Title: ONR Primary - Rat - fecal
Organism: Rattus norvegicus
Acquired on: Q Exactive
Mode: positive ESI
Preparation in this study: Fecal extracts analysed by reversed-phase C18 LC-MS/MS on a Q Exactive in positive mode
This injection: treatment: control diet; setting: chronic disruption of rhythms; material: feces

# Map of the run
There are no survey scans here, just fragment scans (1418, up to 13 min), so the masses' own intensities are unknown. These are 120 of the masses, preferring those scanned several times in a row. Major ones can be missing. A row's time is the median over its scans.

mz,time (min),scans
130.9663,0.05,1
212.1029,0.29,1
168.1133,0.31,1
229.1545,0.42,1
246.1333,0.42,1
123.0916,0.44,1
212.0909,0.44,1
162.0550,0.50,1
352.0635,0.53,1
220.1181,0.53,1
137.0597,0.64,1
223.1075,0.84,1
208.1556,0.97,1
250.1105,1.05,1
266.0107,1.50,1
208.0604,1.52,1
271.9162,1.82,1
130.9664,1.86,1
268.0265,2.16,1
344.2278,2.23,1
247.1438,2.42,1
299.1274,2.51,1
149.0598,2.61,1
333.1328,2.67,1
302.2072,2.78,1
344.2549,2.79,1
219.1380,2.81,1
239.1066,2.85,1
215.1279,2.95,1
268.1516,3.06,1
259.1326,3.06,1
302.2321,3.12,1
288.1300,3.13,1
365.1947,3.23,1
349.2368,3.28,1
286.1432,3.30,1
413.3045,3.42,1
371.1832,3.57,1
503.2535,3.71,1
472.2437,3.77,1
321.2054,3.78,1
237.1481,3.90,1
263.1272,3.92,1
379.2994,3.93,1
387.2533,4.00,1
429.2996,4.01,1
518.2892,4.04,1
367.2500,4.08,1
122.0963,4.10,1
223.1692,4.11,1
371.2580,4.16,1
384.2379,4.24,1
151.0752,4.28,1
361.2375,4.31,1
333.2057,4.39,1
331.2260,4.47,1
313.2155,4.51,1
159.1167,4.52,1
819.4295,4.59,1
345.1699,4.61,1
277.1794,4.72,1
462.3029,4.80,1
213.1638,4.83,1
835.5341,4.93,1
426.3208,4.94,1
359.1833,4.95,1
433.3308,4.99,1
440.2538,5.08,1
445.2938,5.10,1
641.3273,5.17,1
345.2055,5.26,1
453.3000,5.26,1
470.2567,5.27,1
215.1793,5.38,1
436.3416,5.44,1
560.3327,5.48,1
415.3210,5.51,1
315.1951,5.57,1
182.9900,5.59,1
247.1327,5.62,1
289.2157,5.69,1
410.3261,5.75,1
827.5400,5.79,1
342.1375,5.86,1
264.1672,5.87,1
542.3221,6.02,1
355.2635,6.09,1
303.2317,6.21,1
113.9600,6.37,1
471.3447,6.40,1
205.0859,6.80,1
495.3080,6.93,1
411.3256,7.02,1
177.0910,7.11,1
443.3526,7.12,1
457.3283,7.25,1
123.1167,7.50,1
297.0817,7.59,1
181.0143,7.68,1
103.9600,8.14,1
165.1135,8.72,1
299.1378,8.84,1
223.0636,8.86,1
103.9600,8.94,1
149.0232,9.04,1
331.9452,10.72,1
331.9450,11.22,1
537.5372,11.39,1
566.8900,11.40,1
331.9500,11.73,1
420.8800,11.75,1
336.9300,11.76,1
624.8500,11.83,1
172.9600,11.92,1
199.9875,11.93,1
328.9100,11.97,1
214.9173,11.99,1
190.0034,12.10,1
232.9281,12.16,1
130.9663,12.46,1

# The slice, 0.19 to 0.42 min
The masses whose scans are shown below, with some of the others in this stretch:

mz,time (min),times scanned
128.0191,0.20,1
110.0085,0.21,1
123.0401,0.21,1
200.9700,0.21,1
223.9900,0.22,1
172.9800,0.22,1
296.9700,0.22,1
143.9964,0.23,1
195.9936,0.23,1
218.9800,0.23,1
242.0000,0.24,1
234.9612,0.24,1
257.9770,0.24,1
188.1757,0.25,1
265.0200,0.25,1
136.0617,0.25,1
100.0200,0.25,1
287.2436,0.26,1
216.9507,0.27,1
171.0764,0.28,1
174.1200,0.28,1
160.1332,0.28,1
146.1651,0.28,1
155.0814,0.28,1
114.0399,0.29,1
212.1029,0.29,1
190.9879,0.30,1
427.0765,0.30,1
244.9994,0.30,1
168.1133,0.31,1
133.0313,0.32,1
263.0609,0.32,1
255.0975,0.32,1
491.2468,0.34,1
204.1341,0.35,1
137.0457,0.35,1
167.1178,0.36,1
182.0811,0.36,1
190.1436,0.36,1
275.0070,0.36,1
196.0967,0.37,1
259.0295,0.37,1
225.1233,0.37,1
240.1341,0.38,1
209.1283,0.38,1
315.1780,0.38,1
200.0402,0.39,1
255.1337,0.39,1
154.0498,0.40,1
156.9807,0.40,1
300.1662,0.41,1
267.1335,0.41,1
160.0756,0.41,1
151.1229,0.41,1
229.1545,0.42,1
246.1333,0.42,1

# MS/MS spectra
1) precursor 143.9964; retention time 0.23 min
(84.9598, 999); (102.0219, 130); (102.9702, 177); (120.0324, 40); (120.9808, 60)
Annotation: Likely inorganic or metal-containing ion. Estimated probability 0.80.

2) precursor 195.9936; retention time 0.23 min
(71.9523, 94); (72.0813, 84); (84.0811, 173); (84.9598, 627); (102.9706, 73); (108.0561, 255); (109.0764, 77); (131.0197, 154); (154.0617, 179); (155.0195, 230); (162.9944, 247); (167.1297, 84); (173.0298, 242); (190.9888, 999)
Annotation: Formula: undetermined. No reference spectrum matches.

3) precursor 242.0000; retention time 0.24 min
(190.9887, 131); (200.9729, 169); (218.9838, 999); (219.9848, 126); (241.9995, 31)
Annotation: Likely inorganic or metal-containing ion. Estimated probability 0.80.

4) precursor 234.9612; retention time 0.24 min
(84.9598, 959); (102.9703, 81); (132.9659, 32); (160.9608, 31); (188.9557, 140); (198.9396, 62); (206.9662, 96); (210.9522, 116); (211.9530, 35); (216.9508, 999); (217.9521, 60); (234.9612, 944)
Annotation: Likely inorganic or metal-containing ion. Estimated probability 0.80.

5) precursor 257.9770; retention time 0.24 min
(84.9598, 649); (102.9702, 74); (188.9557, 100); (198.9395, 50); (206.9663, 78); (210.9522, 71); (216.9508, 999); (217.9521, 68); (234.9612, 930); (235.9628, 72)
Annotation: Likely inorganic or metal-containing ion. Estimated probability 0.80.

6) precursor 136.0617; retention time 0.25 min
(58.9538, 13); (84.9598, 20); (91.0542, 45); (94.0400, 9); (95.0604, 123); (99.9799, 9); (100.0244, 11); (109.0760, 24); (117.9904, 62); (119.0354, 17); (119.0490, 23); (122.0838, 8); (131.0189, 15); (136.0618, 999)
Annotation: The ion is C5H6N5+.

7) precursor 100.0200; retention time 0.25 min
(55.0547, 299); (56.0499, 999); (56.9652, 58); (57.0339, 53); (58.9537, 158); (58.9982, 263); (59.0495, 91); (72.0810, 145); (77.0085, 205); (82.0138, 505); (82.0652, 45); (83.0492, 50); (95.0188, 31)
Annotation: Formula: undetermined. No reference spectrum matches.

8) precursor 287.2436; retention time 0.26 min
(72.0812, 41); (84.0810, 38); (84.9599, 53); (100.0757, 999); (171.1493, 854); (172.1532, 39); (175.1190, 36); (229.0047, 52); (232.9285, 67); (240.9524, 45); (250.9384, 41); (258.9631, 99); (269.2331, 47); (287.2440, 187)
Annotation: Likely N1,N12-Diacetylspermine, CC(=O)NCCCNCCCCNCCCNC(C)=O (C14H30N4O2, [M+H]+). Estimated probability 0.71. Class: Carboximidic acids and derivatives.
Peaks:
  72.0812 C4H10N+
  100.0757 C5H10NO+ (*CCCNC(C)=O)
  171.1493 C9H19N2O+ (*CCCCNCCCNC(C)=O)
  269.2331 C14H29N4O+ (loss of H2O)
  287.2440 C14H31N4O2+ precursor
Possible structures for C14H30N4O2 [M+H]+ (probability):
  N1,N12-Diacetylspermine, CC(=O)NCCCNCCCCNCCCNC(C)=O (71%)
  something else (29%)

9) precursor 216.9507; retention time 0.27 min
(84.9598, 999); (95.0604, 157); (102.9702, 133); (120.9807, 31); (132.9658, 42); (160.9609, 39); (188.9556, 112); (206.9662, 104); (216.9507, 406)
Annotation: Likely inorganic or metal-containing ion. Estimated probability 0.80.

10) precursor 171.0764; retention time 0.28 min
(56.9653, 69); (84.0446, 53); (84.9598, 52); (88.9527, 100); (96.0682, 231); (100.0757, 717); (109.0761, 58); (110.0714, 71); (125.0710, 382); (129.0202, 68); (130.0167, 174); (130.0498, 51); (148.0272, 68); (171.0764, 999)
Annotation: Ion C7H11N2O3+, likely [M+H]+ of C7H10N2O3; structure open. Estimated probability 0.89.
Peaks:
  84.0446 C4H6NO+ (loss of C3H5NO2)
  100.0757 C5H10NO+ (loss of C2HNO2)
  109.0761 C6H9N2+ (loss of CH2O3)
  125.0710 C6H9N2O+ (loss of CH2O2)
  130.0498 C5H8NO3+ (loss of C2H3N)
  171.0764 C7H11N2O3+ precursor
Possible structures for C7H10N2O3 [M+H]+ (probability):
  1-methyl-5-imidazolelactic acid, Cn1cncc1CC(O)C(=O)O (41%)
  something else (59%)

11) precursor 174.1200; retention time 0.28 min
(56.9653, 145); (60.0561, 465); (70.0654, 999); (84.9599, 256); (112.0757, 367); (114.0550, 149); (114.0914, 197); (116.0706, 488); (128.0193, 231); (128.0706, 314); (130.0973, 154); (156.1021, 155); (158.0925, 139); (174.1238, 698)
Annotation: Formula: undetermined. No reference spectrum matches.

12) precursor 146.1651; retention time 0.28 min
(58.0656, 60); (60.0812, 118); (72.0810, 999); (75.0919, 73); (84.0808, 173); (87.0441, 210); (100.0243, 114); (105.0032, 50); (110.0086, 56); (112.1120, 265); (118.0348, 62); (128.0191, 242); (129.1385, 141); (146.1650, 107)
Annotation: Likely spermidine, NCCCCNCCCN (C7H19N3, [M+H]+). Estimated probability 0.90. Class: Organonitrogen compounds.
Peaks:
  58.0656 C3H8N+ (loss of C4H12N2)
  60.0812 C3H10N+ (loss of C4H10N2)
  72.0810 C4H10N+ (*CCCCN)
  75.0919 C3H11N2+ (loss of C4H9N)
  129.1385 C7H17N2+ (loss of NH3)
  146.1650 C7H20N3+ precursor
Possible structures for C7H19N3 [M+H]+ (probability):
  spermidine, NCCCCNCCCN (90%)
  something else (10%)

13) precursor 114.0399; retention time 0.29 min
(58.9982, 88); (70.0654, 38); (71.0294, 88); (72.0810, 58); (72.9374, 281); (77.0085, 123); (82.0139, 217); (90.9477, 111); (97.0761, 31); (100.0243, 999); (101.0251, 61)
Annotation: Reads as magnesium adduct ion (MgC3H8NO2+). Estimated probability 0.66.

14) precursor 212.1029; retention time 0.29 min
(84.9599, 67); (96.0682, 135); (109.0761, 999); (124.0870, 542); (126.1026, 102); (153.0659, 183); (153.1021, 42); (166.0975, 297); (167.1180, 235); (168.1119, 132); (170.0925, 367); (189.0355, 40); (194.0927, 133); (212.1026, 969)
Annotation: C9H13N3O3, [M+H]+: N-Acetyl-3-methylhistidine or an isomer (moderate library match). CC(=O)NC(Cc1cncn1C)C(=O)O. Belongs to Carboxylic acids and derivatives.
Peaks:
  109.0761 C6H9N2+
  124.0870 C6H10N3+ (loss of C3H4O3)
  126.1026 C6H12N3+ (loss of C3H2O3)
  153.0659 C7H9N2O2+ (loss of C2H5NO)
  166.0975 C8H12N3O+ (loss of CH2O2)
  170.0925 C7H12N3O2+ (loss of C2H2O)
  194.0927 C9H12N3O2+ (loss of H2O)
  212.1026 C9H14N3O3+ precursor

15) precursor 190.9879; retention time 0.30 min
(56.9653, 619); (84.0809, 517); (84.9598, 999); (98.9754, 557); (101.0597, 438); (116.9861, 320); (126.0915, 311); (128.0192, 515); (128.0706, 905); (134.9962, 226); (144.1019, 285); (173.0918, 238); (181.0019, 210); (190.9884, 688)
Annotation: Best ion formula, uncertain: C6H4N2NaO2S+. Possibly formed in the source. Much of the strong signal is not assigned to this ion.

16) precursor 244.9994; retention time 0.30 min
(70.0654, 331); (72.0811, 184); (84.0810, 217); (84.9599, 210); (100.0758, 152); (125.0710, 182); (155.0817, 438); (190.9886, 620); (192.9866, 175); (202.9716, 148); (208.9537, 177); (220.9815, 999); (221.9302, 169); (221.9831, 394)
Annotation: Formula: undetermined. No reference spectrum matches.

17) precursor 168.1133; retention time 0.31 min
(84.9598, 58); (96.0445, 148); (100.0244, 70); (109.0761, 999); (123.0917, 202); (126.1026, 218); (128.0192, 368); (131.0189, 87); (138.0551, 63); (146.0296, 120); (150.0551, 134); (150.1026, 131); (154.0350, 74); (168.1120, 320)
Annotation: The ion is C8H14N3O+. Possibly formed in the source. Estimated probability 0.99.
Peaks:
  96.0445 C5H6NO+ (loss of C3H8N2)
  109.0761 C6H9N2+ (loss of C2H5NO)
  123.0917 C7H11N2+ (loss of CH3NO)
  126.1026 C6H12N3+ (loss of C2H2O)
  150.1026 C8H12N3+ (loss of H2O)
  168.1120 C8H14N3O+ precursor

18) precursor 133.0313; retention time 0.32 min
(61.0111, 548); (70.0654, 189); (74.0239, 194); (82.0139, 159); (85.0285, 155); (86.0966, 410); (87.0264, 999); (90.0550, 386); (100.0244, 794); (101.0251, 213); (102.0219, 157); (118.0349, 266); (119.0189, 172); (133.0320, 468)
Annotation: Neutral losses: CH2O2 to 87.0264, CH4S to 85.0285. By mass alone: 85.0285 C4H5O2+. Formula: undetermined. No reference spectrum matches.

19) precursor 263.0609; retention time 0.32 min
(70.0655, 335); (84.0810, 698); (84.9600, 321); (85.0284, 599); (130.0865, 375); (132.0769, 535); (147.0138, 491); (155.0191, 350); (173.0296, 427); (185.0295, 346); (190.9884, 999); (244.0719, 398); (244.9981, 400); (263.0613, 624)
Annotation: By mass alone: 70.0655 C4H8N+. Possible markers: 70.0655 (proline immonium). Formula: undetermined. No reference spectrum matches.

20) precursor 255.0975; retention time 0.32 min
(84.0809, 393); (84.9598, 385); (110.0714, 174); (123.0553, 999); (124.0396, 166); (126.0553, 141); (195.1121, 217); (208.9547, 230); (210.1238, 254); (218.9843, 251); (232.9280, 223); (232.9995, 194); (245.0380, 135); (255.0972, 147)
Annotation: Best ion formula, uncertain: C11H15N2O5+. Estimated probability 0.86.
Peaks:
  84.0809 C5H10N+
  123.0553 C6H7N2O+
  124.0396 C6H6NO2+
  126.0553 C6H8NO2+
  255.0972 C11H15N2O5+ precursor

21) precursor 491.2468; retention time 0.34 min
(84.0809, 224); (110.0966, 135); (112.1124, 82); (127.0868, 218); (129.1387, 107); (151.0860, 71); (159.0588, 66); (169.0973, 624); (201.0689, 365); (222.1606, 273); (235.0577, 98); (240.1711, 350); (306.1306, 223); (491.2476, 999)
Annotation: By mass alone: 169.0973 C8H13N2O2+, 129.1387 C7H17N2+, 127.0868 C6H11N2O+, 112.1124 C7H14N+, 110.0966 C7H12N+, 84.0809 C5H10N+. Possible markers: 84.0809 (lysine or pipecolate immonium). Tentative formulas, best first: C28H35N4O2S+, score 0.22. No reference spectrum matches.

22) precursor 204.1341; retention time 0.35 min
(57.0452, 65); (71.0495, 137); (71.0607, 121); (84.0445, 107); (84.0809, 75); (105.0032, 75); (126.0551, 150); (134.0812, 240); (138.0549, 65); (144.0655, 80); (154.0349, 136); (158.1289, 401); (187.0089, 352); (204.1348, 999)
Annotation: Ion C8H18N3O3+, likely [M+H]+ of C8H17N3O3; structure open. Estimated probability 0.84.
Peaks:
  57.0452 C2H5N2+
  71.0495 C4H7O+
  71.0607 C3H7N2+
  84.0445 C4H6NO+
  84.0809 C5H10N+
  126.0551 C6H8NO2+
  134.0812 C5H12NO3+ (loss of C3H6N2)
  144.0655 C6H10NO3+ (loss of C2H8N2)
  158.1289 C7H16N3O+ (loss of CH2O2)
  204.1348 C8H18N3O3+ precursor
Possible structures for C8H17N3O3 [M+H]+ (probability):
  CN=C(NC)NCCCC(O)C(=O)O (in silico) (15%)
  something else (85%)

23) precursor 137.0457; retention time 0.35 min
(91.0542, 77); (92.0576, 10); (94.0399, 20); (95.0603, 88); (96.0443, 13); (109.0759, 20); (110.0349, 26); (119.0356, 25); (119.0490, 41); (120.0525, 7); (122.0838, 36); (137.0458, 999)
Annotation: The ion is C5H5N4O+.

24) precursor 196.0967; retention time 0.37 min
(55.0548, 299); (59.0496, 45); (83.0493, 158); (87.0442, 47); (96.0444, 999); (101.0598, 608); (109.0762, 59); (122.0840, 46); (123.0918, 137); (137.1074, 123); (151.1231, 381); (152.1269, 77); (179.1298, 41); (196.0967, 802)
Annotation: Ion C10H14NO3+, likely [M+H]+ of C10H13NO3; structure open. Estimated probability 0.75.
Peaks:
  55.0548 C4H7+
  59.0496 C3H7O+
  83.0493 C5H7O+
  87.0442 C4H7O2+
  96.0444 C5H6NO+
  101.0598 C5H9O2+ (loss of C5H5NO)
  196.0967 C10H14NO3+ precursor
Possible structures for C10H13NO3 [M+H]+ (probability):
  5-(4-oxo-1-pyridinyl)pentanoic acid, O=C(O)CCCCn1ccc(=O)cc1 (10%)
  something else (90%)

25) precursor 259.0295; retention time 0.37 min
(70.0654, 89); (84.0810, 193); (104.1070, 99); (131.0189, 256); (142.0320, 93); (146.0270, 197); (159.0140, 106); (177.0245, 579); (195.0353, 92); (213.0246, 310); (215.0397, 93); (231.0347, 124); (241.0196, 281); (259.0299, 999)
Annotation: Neutral losses: H2O to 241.0196, CO to 231.0347, CO2 to 215.0397, CH2O2 to 213.0246. Tentative formulas, best first: C10H12ClN2O2S+, score 0.87. If right, neutral C10H11ClN2O2S, [M+H]+. Assuming C10H12ClN2O2S+: peaks explained: 241.0196 C10H10ClN2OS+, 231.0347 C9H12ClN2OS+, 215.0397 C9H12ClN2S+, 213.0246 C9H10ClN2S+, 177.0245 C6H10ClN2S+, 146.0270 C5H8NO2S+, 142.0320 C6H8NOS+, 84.0810 C5H10N+, 70.0654 C4H8N+. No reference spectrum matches.

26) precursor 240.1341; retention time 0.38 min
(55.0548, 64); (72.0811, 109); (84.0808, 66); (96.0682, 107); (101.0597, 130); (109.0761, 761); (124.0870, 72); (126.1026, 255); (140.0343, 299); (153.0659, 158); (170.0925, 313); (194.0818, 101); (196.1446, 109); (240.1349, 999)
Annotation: Ion C11H18N3O3+, likely [M+H]+ of C11H17N3O3; structure open. Estimated probability 0.97. Class: Carboxylic acids and derivatives.
Peaks:
  55.0548 C4H7+
  72.0811 C4H10N+
  84.0808 C5H10N+
  101.0597 C5H9O2+
  109.0761 C6H9N2+
  124.0870 C6H10N3+
  126.1026 C6H12N3+
  140.0343 C6H6NO3+
  153.0659 C7H9N2O2+ (loss of C4H9NO)
  170.0925 C7H12N3O2+ (loss of C4H6O)
  194.0818 C10H12NO3+ (loss of CH6N2)
  196.1446 C10H18N3O+ (loss of CO2)
  240.1349 C11H18N3O3+ precursor
Possible structures for C11H17N3O3 [M+H]+ (probability):
  CCCC(=O)NC(Cc1cncn1C)C(=O)O (in silico) (21%)
  something else (79%)

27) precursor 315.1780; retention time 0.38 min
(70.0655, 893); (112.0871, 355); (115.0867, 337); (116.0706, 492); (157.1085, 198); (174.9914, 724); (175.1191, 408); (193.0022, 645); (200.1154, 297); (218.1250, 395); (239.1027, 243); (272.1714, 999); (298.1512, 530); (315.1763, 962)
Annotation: Best ion formula, uncertain: C12H23N6O4+. A better scan would help confirm this. Estimated probability 0.71.
Peaks:
  70.0655 C4H8N+
  112.0871 C5H10N3+
  115.0867 C5H11N2O+
  116.0706 C5H10NO2+
  157.1085 C6H13N4O+
  175.1191 C6H15N4O2+
  218.1250 C7H16N5O3+ (loss of C5H7NO)
  272.1714 C11H22N5O3+ (loss of HNCO)
  298.1512 C12H20N5O4+ (loss of NH3)
  315.1763 C12H23N6O4+ precursor

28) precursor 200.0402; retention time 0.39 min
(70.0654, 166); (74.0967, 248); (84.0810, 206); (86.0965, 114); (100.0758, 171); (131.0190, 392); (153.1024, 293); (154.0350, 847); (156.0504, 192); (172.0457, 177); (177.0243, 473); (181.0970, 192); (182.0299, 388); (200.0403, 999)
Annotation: Neutral losses: H2O to 182.0299, CO to 172.0457, CO2 to 156.0504, CH2O2 to 154.0350. Formula: undetermined. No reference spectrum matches.

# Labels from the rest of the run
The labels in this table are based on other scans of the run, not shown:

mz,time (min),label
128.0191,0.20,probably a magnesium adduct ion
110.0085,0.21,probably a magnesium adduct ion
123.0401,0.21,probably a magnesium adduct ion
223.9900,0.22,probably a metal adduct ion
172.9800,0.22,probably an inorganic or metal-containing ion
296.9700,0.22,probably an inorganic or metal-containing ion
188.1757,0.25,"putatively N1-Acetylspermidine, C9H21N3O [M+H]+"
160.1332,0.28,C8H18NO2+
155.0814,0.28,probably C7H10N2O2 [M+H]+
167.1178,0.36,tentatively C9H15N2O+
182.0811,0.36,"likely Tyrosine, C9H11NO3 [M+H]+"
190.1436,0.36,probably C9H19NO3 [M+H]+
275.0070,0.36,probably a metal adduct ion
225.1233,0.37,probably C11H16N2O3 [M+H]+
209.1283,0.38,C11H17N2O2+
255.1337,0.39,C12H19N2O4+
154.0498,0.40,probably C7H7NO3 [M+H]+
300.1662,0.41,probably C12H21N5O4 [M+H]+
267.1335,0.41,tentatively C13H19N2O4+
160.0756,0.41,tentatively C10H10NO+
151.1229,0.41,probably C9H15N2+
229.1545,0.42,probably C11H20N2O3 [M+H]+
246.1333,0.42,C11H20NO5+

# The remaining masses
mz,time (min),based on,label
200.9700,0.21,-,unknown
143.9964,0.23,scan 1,probably an inorganic or metal-containing ion
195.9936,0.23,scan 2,unknown
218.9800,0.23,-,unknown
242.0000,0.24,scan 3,probably an inorganic or metal-containing ion
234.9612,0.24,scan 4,probably an inorganic or metal-containing ion
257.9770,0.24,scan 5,probably an inorganic or metal-containing ion
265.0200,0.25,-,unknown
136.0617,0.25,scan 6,probably C5H6N5+
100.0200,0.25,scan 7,unknown
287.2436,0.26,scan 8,"likely N1,N12-Diacetylspermine, C14H30N4O2 [M+H]+"
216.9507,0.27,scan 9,probably an inorganic or metal-containing ion
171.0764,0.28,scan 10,probably C7H10N2O3 [M+H]+
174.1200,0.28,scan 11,unknown
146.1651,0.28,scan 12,"likely spermidine, C7H19N3 [M+H]+"
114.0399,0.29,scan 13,probably a magnesium adduct ion
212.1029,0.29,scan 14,"tentatively N-Acetyl-3-methylhistidine or an isomer, C9H13N3O3 [M+H]+"
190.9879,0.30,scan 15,tentatively C6H4N2NaO2S+ (the spectrum may be mixed)
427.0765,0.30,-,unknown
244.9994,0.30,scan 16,unknown
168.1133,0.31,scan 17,C8H14N3O+
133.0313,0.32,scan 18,unknown
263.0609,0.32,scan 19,unknown
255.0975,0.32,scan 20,tentatively C11H15N2O5+
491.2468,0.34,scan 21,unknown
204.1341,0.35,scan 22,probably C8H17N3O3 [M+H]+
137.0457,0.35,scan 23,probably C5H5N4O+
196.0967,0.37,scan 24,probably C10H13NO3 [M+H]+
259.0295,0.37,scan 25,unknown
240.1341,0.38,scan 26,probably C11H17N3O3 [M+H]+
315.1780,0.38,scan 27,tentatively C12H23N6O4+
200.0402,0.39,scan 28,unknown
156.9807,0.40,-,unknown